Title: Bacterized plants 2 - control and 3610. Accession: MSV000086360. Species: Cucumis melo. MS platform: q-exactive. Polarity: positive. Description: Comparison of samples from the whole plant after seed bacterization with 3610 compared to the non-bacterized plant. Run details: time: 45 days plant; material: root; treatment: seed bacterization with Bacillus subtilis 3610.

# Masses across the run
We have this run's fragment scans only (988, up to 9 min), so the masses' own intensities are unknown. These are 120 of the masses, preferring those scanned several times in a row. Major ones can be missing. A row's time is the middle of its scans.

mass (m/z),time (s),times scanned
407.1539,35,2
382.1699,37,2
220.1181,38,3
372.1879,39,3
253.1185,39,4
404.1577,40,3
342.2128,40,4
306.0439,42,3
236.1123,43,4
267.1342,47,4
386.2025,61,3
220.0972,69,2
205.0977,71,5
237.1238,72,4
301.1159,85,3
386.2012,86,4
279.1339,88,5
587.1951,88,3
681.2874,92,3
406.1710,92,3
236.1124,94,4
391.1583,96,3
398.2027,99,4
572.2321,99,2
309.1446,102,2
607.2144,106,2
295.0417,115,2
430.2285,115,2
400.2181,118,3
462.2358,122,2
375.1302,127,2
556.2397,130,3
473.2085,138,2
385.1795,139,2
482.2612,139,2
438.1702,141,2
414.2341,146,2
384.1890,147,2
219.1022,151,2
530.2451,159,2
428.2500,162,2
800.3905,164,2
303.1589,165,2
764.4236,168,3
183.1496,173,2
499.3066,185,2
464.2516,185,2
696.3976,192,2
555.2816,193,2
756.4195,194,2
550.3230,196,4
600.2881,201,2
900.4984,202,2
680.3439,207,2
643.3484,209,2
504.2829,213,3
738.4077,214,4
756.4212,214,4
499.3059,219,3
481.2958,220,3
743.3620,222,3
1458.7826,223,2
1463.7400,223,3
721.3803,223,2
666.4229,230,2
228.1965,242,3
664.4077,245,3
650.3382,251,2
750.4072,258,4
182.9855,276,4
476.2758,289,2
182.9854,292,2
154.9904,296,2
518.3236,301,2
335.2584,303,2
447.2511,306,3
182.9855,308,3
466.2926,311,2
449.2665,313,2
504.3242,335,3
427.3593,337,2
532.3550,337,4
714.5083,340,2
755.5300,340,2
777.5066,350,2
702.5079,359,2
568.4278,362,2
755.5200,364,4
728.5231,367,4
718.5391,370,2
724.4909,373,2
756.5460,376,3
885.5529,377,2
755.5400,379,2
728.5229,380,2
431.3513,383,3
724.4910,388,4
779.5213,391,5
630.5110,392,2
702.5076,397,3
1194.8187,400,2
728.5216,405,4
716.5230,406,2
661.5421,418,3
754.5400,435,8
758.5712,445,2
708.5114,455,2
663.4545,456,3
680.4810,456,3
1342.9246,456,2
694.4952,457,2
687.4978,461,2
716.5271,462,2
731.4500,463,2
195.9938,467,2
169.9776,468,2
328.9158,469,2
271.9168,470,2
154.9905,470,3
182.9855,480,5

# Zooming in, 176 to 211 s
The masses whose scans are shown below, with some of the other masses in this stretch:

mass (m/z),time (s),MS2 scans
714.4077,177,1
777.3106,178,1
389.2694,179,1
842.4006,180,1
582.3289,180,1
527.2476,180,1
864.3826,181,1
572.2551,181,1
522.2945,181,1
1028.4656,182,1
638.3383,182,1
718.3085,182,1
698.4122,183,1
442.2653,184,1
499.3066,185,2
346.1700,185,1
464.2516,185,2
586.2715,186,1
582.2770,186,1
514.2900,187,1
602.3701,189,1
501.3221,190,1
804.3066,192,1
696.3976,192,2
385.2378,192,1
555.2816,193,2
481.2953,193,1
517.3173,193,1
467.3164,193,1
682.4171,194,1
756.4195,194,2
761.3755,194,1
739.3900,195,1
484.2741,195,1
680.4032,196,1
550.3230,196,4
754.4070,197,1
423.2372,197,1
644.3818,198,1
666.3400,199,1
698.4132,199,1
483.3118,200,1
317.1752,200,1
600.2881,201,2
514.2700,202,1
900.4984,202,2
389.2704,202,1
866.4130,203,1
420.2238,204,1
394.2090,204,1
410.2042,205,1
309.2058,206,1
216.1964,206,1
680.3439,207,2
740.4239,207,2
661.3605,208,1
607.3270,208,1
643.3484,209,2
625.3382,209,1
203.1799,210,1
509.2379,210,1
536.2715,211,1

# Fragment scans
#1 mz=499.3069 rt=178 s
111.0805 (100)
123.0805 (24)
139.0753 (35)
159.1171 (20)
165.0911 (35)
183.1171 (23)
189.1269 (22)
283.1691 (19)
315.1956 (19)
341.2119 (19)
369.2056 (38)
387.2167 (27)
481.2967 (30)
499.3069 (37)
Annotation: Composition C30H43O6+; not identified further. Estimated probability 1.00. Likely class: Steroids and steroid derivatives.
Fragment ions: m/z 499.3069 C30H43O6+ (precursor); m/z 481.2967 C30H41O5+ loss of H2O; m/z 387.2167 C23H31O5+; m/z 369.2056 C23H29O4+; m/z 341.2119 C22H29O3+; m/z 315.1956 C20H27O3+; m/z 283.1691 C19H23O2+; m/z 189.1269 C13H17O+; m/z 183.1171 C14H15+; m/z 165.0911 C10H13O2+; m/z 159.1171 C12H15+; m/z 139.0753 C8H11O2+; m/z 123.0805 C8H11O+; m/z 111.0805 C7H11O+

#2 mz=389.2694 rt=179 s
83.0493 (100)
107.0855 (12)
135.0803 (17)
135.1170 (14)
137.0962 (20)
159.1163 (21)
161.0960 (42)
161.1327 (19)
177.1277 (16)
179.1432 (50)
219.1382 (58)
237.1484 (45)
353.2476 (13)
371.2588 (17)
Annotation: Composition C24H37O4+; not identified further. Estimated probability 0.99.
Fragment ions: m/z 371.2588 C24H35O3+ loss of H2O; m/z 353.2476 C24H33O2+ loss of 2 H2O; m/z 237.1484 C14H21O3+; m/z 219.1382 C14H19O2+; m/z 179.1432 C12H19O+; m/z 177.1277 C12H17O+; m/z 161.1327 C12H17+; m/z 161.0960 C11H13O+; m/z 159.1163 C12H15+; m/z 137.0962 C9H13O+; m/z 135.1170 C10H15+; m/z 135.0803 C9H11O+; m/z 107.0855 C8H11+; m/z 83.0493 C5H7O+

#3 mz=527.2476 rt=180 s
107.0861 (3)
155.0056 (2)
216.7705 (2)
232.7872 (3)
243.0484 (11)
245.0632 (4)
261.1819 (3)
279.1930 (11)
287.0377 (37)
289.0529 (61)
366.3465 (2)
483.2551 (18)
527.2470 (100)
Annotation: Ion C24H40NaO11+, likely [M+Na]+ of C24H40O11; structure open. Estimated probability 0.88.
Fragment ions: m/z 527.2470 C24H40NaO11+ (precursor); m/z 483.2551 C23H40NaO9+ loss of CO2; m/z 289.0529 C9H14NaO9+; m/z 287.0377 C9H12NaO9+; m/z 279.1930 C15H28NaO3+; m/z 261.1819 C15H26NaO2+; m/z 245.0632 C8H14NaO7+; m/z 243.0484 C8H12NaO7+; m/z 107.0861 C8H11+

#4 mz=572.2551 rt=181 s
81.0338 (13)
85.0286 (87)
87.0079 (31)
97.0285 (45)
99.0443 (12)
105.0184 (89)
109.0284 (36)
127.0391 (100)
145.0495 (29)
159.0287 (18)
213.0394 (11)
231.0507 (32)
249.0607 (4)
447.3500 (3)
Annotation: Ion C23H42NO15+, likely [M+NH4]+ of C23H38O15; structure open. Estimated probability 0.99.
Fragment ions: m/z 249.0607 C9H13O8+; m/z 231.0507 C9H11O7+; m/z 213.0394 C9H9O6+; m/z 159.0287 C6H7O5+; m/z 145.0495 C6H9O4+; m/z 127.0391 C6H7O3+; m/z 109.0284 C6H5O2+; m/z 105.0184 C3H5O4+; m/z 99.0443 C5H7O2+; m/z 97.0285 C5H5O2+; m/z 87.0079 C3H3O3+; m/z 85.0286 C4H5O2+; m/z 81.0338 C5H5O+

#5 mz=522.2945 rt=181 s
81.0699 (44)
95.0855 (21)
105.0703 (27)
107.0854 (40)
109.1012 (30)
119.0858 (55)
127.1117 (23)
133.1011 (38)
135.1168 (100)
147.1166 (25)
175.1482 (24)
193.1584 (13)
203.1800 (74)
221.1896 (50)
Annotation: Ion C24H44NO11+, likely [M+NH4]+ of C24H40O11; structure open. Estimated probability 0.94.
Fragment ions: m/z 221.1896 C15H25O+; m/z 203.1800 C15H23+; m/z 193.1584 C13H21O+; m/z 175.1482 C13H19+; m/z 147.1166 C11H15+; m/z 135.1168 C10H15+; m/z 133.1011 C10H13+; m/z 127.1117 C8H15O+; m/z 119.0858 C9H11+; m/z 109.1012 C8H13+; m/z 107.0854 C8H11+; m/z 105.0703 C8H9+; m/z 95.0855 C7H11+; m/z 81.0699 C6H9+

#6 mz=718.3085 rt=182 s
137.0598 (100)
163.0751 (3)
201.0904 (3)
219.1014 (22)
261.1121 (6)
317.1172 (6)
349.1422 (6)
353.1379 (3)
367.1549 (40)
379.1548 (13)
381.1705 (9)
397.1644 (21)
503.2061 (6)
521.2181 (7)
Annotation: Ion C36H48NO14+, likely [M+NH4]+ of C36H44O14; structure open. Estimated probability 0.99.
Fragment ions: m/z 521.2181 C30H33O8+; m/z 397.1644 C23H25O6+; m/z 381.1705 C23H25O5+; m/z 379.1548 C23H23O5+; m/z 367.1549 C22H23O5+; m/z 349.1422 C22H21O4+; m/z 317.1172 C21H17O3+; m/z 261.1121 C15H17O4+; m/z 219.1014 C13H15O3+; m/z 137.0598 C8H9O2+

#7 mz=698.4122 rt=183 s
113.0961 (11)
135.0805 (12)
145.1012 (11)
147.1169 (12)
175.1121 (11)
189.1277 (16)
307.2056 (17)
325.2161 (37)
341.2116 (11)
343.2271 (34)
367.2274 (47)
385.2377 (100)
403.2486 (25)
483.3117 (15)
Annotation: Ion C36H60NO12+, likely [M+NH4]+ of C36H56O12; structure open. Estimated probability 1.00. Likely class: Steroids and steroid derivatives.
Structure candidates for C36H56O12 [M+NH4]+, most likely first: CC(C)(O)C=CC(O)C(C)(O)C1C(O)CC2(C)C3CC=C4C(CC(OC5OC(CO)C(O)C(O)C5O)C(=O)C4(C)C)C3(C)C(=O)CC12C (in silico), p=0.11; CC1(C)C(=O)C(OC2OC(CO)C(O)C(O)C2O)CC2C1=CCC1C2(C)C(=O)CC2(C)C(C3(C)OC(C(C)(C)O)CC3O)C(O)CC12C, p=0.06; CC(=CC1CC(C)(O)C2C(CC3(C)C4C(O)C=C5C(CC(OC6OC(CO)C(O)C(O)C6O)C(O)C5(C)C)C4(C)C(=O)CC23C)O1)CO, p=0.04; not listed, p=0.79
Fragment ions: m/z 403.2486 C24H35O5+; m/z 385.2377 C24H33O4+; m/z 367.2274 C24H31O3+; m/z 343.2271 C22H31O3+; m/z 341.2116 C22H29O3+; m/z 325.2161 C22H29O2+; m/z 307.2056 C22H27O+; m/z 189.1277 C13H17O+; m/z 175.1121 C12H15O+; m/z 147.1169 C11H15+; m/z 145.1012 C11H13+; m/z 135.0805 C9H11O+; m/z 113.0961 C7H13O+

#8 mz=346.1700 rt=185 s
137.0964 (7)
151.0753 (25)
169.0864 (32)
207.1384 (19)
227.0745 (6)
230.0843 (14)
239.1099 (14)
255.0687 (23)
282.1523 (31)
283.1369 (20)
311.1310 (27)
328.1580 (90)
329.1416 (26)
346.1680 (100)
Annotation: Ion C16H28NO5S+, likely [M+H]+ of C16H27NO5S; structure open. Estimated probability 0.95.
Fragment ions: m/z 346.1680 C16H28NO5S+ (precursor); m/z 329.1416 C16H25O5S+ loss of NH3; m/z 328.1580 C16H26NO4S+ loss of H2O; m/z 311.1310 C16H23O4S+ loss of H2O + NH3; m/z 283.1369 C15H23O3S+ loss of CH5NO2; m/z 282.1523 C15H24NO2S+ loss of CH2O2 + H2O; m/z 239.1099 C13H19O2S+; m/z 230.0843 C10H16NO3S+; m/z 227.0745 C11H15O3S+; m/z 207.1384 C13H19O2+; m/z 169.0864 C9H13O3+; m/z 151.0753 C9H11O2+; m/z 137.0964 C9H13O+

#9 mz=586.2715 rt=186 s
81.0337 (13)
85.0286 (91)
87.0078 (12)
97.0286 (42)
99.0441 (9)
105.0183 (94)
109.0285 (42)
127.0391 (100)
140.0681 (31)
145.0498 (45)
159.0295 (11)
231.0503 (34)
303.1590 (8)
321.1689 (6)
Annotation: Ion C24H44NO15+, likely [M+NH4]+ of C24H40O15; structure open. Estimated probability 0.98.
Fragment ions: m/z 321.1689 C18H25O5+; m/z 303.1590 C18H23O4+; m/z 231.0503 C9H11O7+; m/z 159.0295 C6H7O5+; m/z 145.0498 C6H9O4+; m/z 127.0391 C6H7O3+; m/z 109.0285 C6H5O2+; m/z 105.0183 C3H5O4+; m/z 99.0441 C5H7O2+; m/z 97.0286 C5H5O2+; m/z 87.0078 C3H3O3+; m/z 85.0286 C4H5O2+; m/z 81.0337 C5H5O+

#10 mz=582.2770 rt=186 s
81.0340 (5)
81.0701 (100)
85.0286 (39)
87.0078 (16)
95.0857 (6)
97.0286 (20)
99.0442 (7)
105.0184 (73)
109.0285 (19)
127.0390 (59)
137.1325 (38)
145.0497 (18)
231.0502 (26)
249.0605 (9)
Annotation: Ion C25H44NO14+, likely [M+NH4]+ of C25H40O14; structure open. Estimated probability 0.99.
Fragment ions: m/z 249.0605 C9H13O8+; m/z 231.0502 C9H11O7+; m/z 145.0497 C6H9O4+; m/z 137.1325 C10H17+; m/z 127.0390 C6H7O3+; m/z 109.0285 C6H5O2+; m/z 105.0184 C3H5O4+; m/z 99.0442 C5H7O2+; m/z 97.0286 C5H5O2+; m/z 95.0857 C7H11+; m/z 87.0078 C3H3O3+; m/z 85.0286 C4H5O2+; m/z 81.0701 C6H9+; m/z 81.0340 C5H5O+

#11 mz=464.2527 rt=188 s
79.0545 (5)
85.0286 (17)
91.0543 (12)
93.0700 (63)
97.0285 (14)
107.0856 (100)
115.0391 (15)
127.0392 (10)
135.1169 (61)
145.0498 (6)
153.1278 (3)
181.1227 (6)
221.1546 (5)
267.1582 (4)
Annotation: [M+NH4]+ of C21H34O10: CC1(C)C2CC=C(COC3OC(COC4OCC(O)(CO)C4O)C(O)C(O)C3O)C1C2, or an isomer much like it. Estimated probability 0.96. Likely class: Prenol lipids.
Structure candidates for C21H34O10 [M+NH4]+, most likely first: CC1(C)C2CC=C(COC3OC(COC4OC(CO)C(O)C4O)C(O)C(O)C3O)C1C2, p=0.09; CC1(C)C2CC=C(COC3OC(COC4OCC(O)(CO)C4O)C(O)C(O)C3O)C1C2, p=0.09; CC1(C)C2C=C(COC3OC(COC4OCC(O)(CO)C4O)C(O)C(O)C3O)CC1C2, p=0.08; CC1(C)C2CC=C(COC3OC(COC4OCC(O)C(O)C4O)C(O)C(O)C3O)C1C2, p=0.05; not listed, p=0.69
Fragment ions: m/z 267.1582 C15H23O4+; m/z 221.1546 C14H21O2+; m/z 181.1227 C11H17O2+; m/z 145.0498 C6H9O4+; m/z 135.1169 C10H15+; m/z 127.0392 C6H7O3+; m/z 115.0391 C5H7O3+; m/z 107.0856 C8H11+; m/z 97.0285 C5H5O2+; m/z 93.0700 C7H9+; m/z 91.0543 C7H7+; m/z 85.0286 C4H5O2+; m/z 79.0545 C6H7+

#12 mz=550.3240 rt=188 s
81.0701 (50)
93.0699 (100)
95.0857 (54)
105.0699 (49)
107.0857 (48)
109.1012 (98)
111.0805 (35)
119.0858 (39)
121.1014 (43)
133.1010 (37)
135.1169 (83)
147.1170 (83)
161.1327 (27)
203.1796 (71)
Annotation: Ion C26H48NO11+, likely [M+NH4]+ of C26H44O11; structure open. Estimated probability 0.98. Likely class: Prenol lipids.
Fragment ions: m/z 203.1796 C15H23+; m/z 161.1327 C12H17+; m/z 147.1170 C11H15+; m/z 135.1169 C10H15+; m/z 133.1010 C10H13+; m/z 121.1014 C9H13+; m/z 119.0858 C9H11+; m/z 111.0805 C7H11O+; m/z 109.1012 C8H13+; m/z 107.0857 C8H11+; m/z 105.0699 C8H9+; m/z 95.0857 C7H11+; m/z 93.0699 C7H9+; m/z 81.0701 C6H9+

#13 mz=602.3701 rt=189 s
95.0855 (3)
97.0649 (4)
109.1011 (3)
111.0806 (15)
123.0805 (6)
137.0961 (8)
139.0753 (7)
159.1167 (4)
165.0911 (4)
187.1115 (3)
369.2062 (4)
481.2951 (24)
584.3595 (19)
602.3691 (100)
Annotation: Composition C34H52NO8+; not identified further. Estimated probability 0.92.
Fragment ions: m/z 602.3691 C34H52NO8+ (precursor); m/z 584.3595 C34H50NO7+ loss of H2O; m/z 481.2951 C30H41O5+; m/z 369.2062 C23H29O4+; m/z 187.1115 C13H15O+; m/z 165.0911 C10H13O2+; m/z 159.1167 C12H15+; m/z 139.0753 C8H11O2+; m/z 137.0961 C9H13O+; m/z 123.0805 C8H11O+; m/z 111.0806 C7H11O+; m/z 109.1011 C8H13+; m/z 97.0649 C6H9O+; m/z 95.0855 C7H11+

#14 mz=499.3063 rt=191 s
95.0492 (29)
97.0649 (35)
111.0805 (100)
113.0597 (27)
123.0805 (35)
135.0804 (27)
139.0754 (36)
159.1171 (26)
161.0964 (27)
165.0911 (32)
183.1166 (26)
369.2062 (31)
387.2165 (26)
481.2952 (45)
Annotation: Composition C30H43O6+; not identified further. Estimated probability 1.00.
Fragment ions: m/z 481.2952 C30H41O5+ loss of H2O; m/z 387.2165 C23H31O5+; m/z 369.2062 C23H29O4+; m/z 183.1166 C14H15+; m/z 165.0911 C10H13O2+; m/z 161.0964 C11H13O+; m/z 159.1171 C12H15+; m/z 139.0754 C8H11O2+; m/z 135.0804 C9H11O+; m/z 123.0805 C8H11O+; m/z 113.0597 C6H9O2+; m/z 111.0805 C7H11O+; m/z 97.0649 C6H9O+; m/z 95.0492 C6H7O+

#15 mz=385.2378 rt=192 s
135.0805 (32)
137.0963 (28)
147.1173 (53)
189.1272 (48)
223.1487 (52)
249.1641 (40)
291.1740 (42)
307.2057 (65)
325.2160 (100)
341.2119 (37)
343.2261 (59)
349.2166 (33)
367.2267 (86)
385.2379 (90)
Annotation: Composition C24H33O4+; not identified further. Estimated probability 1.00. Likely class: Steroids and steroid derivatives. May be an in-source fragment.
Fragment ions: m/z 385.2379 C24H33O4+ (precursor); m/z 367.2267 C24H31O3+ loss of H2O; m/z 349.2166 C24H29O2+ loss of 2 H2O; m/z 343.2261 C22H31O3+ loss of C2H2O; m/z 341.2119 C22H29O3+ loss of C2H4O; m/z 325.2160 C22H29O2+ loss of C2H4O2; m/z 307.2057 C22H27O+ loss of C2H6O3; m/z 291.1740 C21H23O+; m/z 249.1641 C19H21+; m/z 223.1487 C17H19+; m/z 189.1272 C13H17O+; m/z 147.1173 C11H15+; m/z 137.0963 C9H13O+; m/z 135.0805 C9H11O+

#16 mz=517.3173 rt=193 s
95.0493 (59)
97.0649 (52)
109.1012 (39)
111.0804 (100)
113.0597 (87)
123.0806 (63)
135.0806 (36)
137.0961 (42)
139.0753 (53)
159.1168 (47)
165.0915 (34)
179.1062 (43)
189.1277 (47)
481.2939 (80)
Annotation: Ion C30H45O7+, likely [M+H]+ of C30H44O7; structure open. Estimated probability 0.76. Likely class: Steroids and steroid derivatives.
Structure candidates for C30H44O7 [M+H]+, most likely first: Cucurbitacin D, CC(C)(O)C=CC(=O)C(C)(O)C1C(O)CC2(C)C3CC=C4C(CC(O)C(=O)C4(C)C)C3(C)C(=O)CC12C, p=0.28; not listed, p=0.72
Fragment ions: m/z 481.2939 C30H41O5+ loss of 2 H2O; m/z 189.1277 C13H17O+; m/z 179.1062 C11H15O2+; m/z 165.0915 C10H13O2+; m/z 159.1168 C12H15+; m/z 139.0753 C8H11O2+; m/z 137.0961 C9H13O+; m/z 135.0806 C9H11O+; m/z 123.0806 C8H11O+; m/z 113.0597 C6H9O2+; m/z 111.0804 C7H11O+; m/z 109.1012 C8H13+; m/z 97.0649 C6H9O+; m/z 95.0493 C6H7O+

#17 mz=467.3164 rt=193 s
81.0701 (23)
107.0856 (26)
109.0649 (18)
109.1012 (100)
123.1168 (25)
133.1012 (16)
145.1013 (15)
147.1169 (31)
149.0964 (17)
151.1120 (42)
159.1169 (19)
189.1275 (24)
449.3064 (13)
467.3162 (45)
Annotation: Composition C30H43O4+; not identified further. May be an in-source fragment. Estimated probability 0.97.
Fragment ions: m/z 467.3162 C30H43O4+ (precursor); m/z 449.3064 C30H41O3+ loss of H2O; m/z 189.1275 C13H17O+; m/z 159.1169 C12H15+; m/z 151.1120 C10H15O+; m/z 149.0964 C10H13O+; m/z 147.1169 C11H15+; m/z 145.1013 C11H13+; m/z 133.1012 C10H13+; m/z 123.1168 C9H15+; m/z 109.1012 C8H13+; m/z 109.0649 C7H9O+; m/z 107.0856 C8H11+; m/z 81.0701 C6H9+

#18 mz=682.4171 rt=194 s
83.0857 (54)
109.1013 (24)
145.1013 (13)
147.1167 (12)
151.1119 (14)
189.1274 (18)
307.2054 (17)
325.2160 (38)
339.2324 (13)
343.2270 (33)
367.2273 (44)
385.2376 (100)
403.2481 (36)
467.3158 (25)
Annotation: Ion C36H60NO11+, likely [M+NH4]+ of C36H56O11; structure open. Estimated probability 0.99.
Fragment ions: m/z 403.2481 C24H35O5+; m/z 385.2376 C24H33O4+; m/z 367.2273 C24H31O3+; m/z 343.2270 C22H31O3+; m/z 339.2324 C23H31O2+; m/z 325.2160 C22H29O2+; m/z 307.2054 C22H27O+; m/z 189.1274 C13H17O+; m/z 151.1119 C10H15O+; m/z 147.1167 C11H15+; m/z 145.1013 C11H13+; m/z 109.1013 C8H13+; m/z 83.0857 C6H11+

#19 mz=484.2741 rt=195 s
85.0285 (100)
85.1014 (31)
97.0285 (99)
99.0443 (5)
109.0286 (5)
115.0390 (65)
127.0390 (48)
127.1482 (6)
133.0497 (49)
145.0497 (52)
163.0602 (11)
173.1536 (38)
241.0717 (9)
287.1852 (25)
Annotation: Ion C21H42NO11+, likely [M+NH4]+ of C21H38O11; structure open. Estimated probability 0.99. Likely class: Fatty Acyls.
Fragment ions: m/z 287.1852 C15H27O5+; m/z 241.0717 C11H13O6+; m/z 173.1536 C10H21O2+; m/z 163.0602 C6H11O5+; m/z 145.0497 C6H9O4+; m/z 133.0497 C5H9O4+; m/z 127.1482 C9H19+; m/z 127.0390 C6H7O3+; m/z 115.0390 C5H7O3+; m/z 109.0286 C6H5O2+; m/z 99.0443 C5H7O2+; m/z 97.0285 C5H5O2+; m/z 85.1014 C6H13+; m/z 85.0285 C4H5O2+

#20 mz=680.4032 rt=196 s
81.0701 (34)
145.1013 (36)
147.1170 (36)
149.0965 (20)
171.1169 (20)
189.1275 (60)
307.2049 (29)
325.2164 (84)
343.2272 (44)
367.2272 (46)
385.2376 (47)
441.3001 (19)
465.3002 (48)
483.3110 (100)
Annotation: Ion C36H58NO11+, likely [M+NH4]+ of C36H54O11; structure open. Estimated probability 0.94. Likely class: Steroids and steroid derivatives.
Fragment ions: m/z 483.3110 C30H43O5+; m/z 441.3001 C28H41O4+; m/z 385.2376 C24H33O4+; m/z 367.2272 C24H31O3+; m/z 343.2272 C22H31O3+; m/z 325.2164 C22H29O2+; m/z 307.2049 C22H27O+; m/z 189.1275 C13H17O+; m/z 171.1169 C13H15+; m/z 149.0965 C10H13O+; m/z 147.1170 C11H15+; m/z 145.1013 C11H13+; m/z 81.0701 C6H9+

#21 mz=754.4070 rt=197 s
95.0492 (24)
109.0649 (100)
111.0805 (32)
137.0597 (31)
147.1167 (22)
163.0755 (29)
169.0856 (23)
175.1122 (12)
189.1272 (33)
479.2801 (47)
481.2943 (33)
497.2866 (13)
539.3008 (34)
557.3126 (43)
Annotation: Low-mass fragments fit 147.1167 C11H15+, 111.0805 C7H11O+, 109.0649 C7H9O+, 95.0492 C6H7O+. No formula scored well. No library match.

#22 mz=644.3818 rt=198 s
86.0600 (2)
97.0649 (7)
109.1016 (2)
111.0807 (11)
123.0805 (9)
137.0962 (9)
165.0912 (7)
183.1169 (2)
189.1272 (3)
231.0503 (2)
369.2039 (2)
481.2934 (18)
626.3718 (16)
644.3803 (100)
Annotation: Losses from the precursor: H2O to 626.3718. Ranked ion formulas (unconfirmed): C36H54NO9+, score 0.75. Under C36H54NO9+: peaks explained: 626.3718 C36H52NO8+, 481.2934 C30H41O5+, 231.0503 C9H11O7+, 189.1272 C13H17O+, 183.1169 C14H15+, 165.0912 C10H13O2+, 137.0962 C9H13O+, 123.0805 C8H11O+, 111.0807 C7H11O+, 109.1016 C8H13+, 97.0649 C6H9O+, 86.0600 C4H8NO+. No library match.

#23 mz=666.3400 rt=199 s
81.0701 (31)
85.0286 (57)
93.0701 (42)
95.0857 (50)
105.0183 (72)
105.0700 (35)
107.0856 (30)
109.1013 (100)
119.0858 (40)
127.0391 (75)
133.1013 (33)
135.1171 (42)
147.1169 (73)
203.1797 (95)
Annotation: Low-mass fragments fit 147.1169 C11H15+, 135.1171 C10H15+, 133.1013 C10H13+, 127.0391 C6H7O3+, 119.0858 C9H11+, 109.1013 C8H13+, 107.0856 C8H11+, 105.0700 C8H9+, 105.0183 C3H5O4+, 95.0857 C7H11+, 93.0701 C7H9+, 85.0286 C4H5O2+, 81.0701 C6H9+. Ranked ion formulas (unconfirmed): C34H53NO10P+, score 0.13. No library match.

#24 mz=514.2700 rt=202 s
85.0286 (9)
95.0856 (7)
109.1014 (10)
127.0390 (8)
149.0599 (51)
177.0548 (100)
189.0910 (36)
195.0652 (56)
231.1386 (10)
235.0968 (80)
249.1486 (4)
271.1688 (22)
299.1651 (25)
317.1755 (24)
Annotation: Low-mass fragments fit 127.0390 C6H7O3+, 109.1014 C8H13+, 95.0856 C7H11+, 85.0286 C4H5O2+. Ranked ion formulas (unconfirmed): C31H36N3O4+, score 0.20. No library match.

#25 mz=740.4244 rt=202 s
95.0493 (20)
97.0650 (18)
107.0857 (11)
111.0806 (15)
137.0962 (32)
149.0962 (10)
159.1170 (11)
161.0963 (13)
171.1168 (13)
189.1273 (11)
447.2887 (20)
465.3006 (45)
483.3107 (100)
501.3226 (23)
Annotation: Ion C38H62NO13+, likely [M+NH4]+ of C38H58O13; structure open. Estimated probability 0.99. Likely class: Steroids and steroid derivatives.
Structure candidates for C38H58O13 [M+NH4]+, most likely first: CC(=O)OC(C)(C)C=CC(=O)C(C)(O)C1C(O)CC2(C)C3CC=C4C(CC(OC5OC(CO)C(O)C(O)C5O)C(O)C4(C)C)C3(C)C(=O)CC12C, p=0.20; not listed, p=0.80
Fragment ions: m/z 501.3226 C30H45O6+; m/z 483.3107 C30H43O5+; m/z 189.1273 C13H17O+; m/z 171.1168 C13H15+; m/z 161.0963 C11H13O+; m/z 159.1170 C12H15+; m/z 149.0962 C10H13O+; m/z 137.0962 C9H13O+; m/z 111.0806 C7H11O+; m/z 107.0857 C8H11+; m/z 97.0650 C6H9O+; m/z 95.0493 C6H7O+

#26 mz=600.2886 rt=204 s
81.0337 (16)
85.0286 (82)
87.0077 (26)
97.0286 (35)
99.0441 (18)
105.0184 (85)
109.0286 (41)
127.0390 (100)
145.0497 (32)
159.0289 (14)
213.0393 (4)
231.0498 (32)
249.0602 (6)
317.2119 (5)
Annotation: Ion C25H46NO15+, likely [M+NH4]+ of C25H42O15; structure open. Estimated probability 0.99.
Fragment ions: m/z 317.2119 C20H29O3+; m/z 249.0602 C9H13O8+; m/z 231.0498 C9H11O7+; m/z 213.0393 C9H9O6+; m/z 159.0289 C6H7O5+; m/z 145.0497 C6H9O4+; m/z 127.0390 C6H7O3+; m/z 109.0286 C6H5O2+; m/z 105.0184 C3H5O4+; m/z 99.0441 C5H7O2+; m/z 97.0286 C5H5O2+; m/z 87.0077 C3H3O3+; m/z 85.0286 C4H5O2+; m/z 81.0337 C5H5O+

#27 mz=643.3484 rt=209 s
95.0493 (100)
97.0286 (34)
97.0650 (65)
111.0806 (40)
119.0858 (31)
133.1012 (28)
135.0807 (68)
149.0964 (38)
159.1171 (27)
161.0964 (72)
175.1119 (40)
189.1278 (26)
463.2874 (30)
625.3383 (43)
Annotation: Composition C36H51O10+; not identified further. Estimated probability 0.94. Likely class: Steroids and steroid derivatives.
Fragment ions: m/z 625.3383 C36H49O9+ loss of H2O; m/z 189.1278 C13H17O+; m/z 175.1119 C12H15O+; m/z 161.0964 C11H13O+; m/z 159.1171 C12H15+; m/z 149.0964 C10H13O+; m/z 135.0807 C9H11O+; m/z 133.1012 C10H13+; m/z 119.0858 C9H11+; m/z 111.0806 C7H11O+; m/z 97.0650 C6H9O+; m/z 97.0286 C5H5O2+; m/z 95.0493 C6H7O+

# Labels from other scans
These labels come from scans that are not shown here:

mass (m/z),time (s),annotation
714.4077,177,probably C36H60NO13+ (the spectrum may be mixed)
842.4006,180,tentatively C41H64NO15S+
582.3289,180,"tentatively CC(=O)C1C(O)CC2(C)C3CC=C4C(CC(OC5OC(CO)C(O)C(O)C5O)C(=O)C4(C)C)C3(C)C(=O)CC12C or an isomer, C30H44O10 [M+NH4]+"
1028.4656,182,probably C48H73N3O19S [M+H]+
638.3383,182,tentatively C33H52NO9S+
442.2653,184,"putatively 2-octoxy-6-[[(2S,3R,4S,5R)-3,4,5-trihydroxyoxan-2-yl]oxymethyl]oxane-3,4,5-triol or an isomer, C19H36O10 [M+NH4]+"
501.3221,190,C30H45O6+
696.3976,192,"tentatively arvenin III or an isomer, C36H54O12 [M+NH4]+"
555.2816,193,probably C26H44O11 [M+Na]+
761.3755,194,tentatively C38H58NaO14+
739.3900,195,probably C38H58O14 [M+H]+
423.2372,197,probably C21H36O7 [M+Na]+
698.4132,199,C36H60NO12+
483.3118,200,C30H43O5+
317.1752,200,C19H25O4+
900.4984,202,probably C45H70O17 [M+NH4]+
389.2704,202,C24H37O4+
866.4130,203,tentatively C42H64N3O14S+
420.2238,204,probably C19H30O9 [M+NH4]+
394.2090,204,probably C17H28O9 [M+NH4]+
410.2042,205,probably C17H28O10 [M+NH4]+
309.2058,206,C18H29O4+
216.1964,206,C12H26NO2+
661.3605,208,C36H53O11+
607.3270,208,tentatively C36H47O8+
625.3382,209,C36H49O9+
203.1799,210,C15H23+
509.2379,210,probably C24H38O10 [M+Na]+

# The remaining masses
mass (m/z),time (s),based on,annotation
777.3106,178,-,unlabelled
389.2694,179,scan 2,C24H37O4+
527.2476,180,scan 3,probably C24H40O11 [M+Na]+
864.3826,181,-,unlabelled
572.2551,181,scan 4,probably C23H38O15 [M+NH4]+
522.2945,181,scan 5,probably C24H40O11 [M+NH4]+
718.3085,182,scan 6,probably C36H44O14 [M+NH4]+
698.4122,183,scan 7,probably C36H56O12 [M+NH4]+
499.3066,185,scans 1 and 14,C30H43O6+
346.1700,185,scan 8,probably C16H27NO5S [M+H]+
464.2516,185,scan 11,"CC1(C)C2CC=C(COC3OC(COC4OCC(O)(CO)C4O)C(O)C(O)C3O)C1C2 or an isomer, C21H34O10 [M+NH4]+"
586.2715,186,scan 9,probably C24H40O15 [M+NH4]+
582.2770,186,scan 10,probably C25H40O14 [M+NH4]+
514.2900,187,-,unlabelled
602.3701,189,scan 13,C34H52NO8+
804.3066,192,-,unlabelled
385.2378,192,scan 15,C24H33O4+
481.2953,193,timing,probably [M+H-2H2O]+ of the molecule that gives 517.3173 (C30H44O7)
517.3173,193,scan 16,probably C30H44O7 [M+H]+
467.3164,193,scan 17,C30H43O4+
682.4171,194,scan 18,probably C36H56O11 [M+NH4]+
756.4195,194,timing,probably [M+NH4]+ of the molecule that gives 739.3900 (C38H58O14)
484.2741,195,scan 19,probably C21H38O11 [M+NH4]+
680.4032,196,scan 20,probably C36H54O11 [M+NH4]+
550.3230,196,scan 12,probably C26H44O11 [M+NH4]+
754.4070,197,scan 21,unlabelled
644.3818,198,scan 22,unlabelled
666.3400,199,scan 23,unlabelled
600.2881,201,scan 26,probably C25H42O15 [M+NH4]+
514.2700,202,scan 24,unlabelled
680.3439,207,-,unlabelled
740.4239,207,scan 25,probably C38H58O13 [M+NH4]+
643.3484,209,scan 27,C36H51O10+
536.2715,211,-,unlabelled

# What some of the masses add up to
- At 193 s, 2 masses probably come from one molecule, C30H44O7: 517.3173 [M+H]+ and 481.2953 [M+H-2H2O]+.
- At 195 s, 2 masses probably come from one molecule, C38H58O14: 739.3900 [M+H]+ and 756.4195 [M+NH4]+.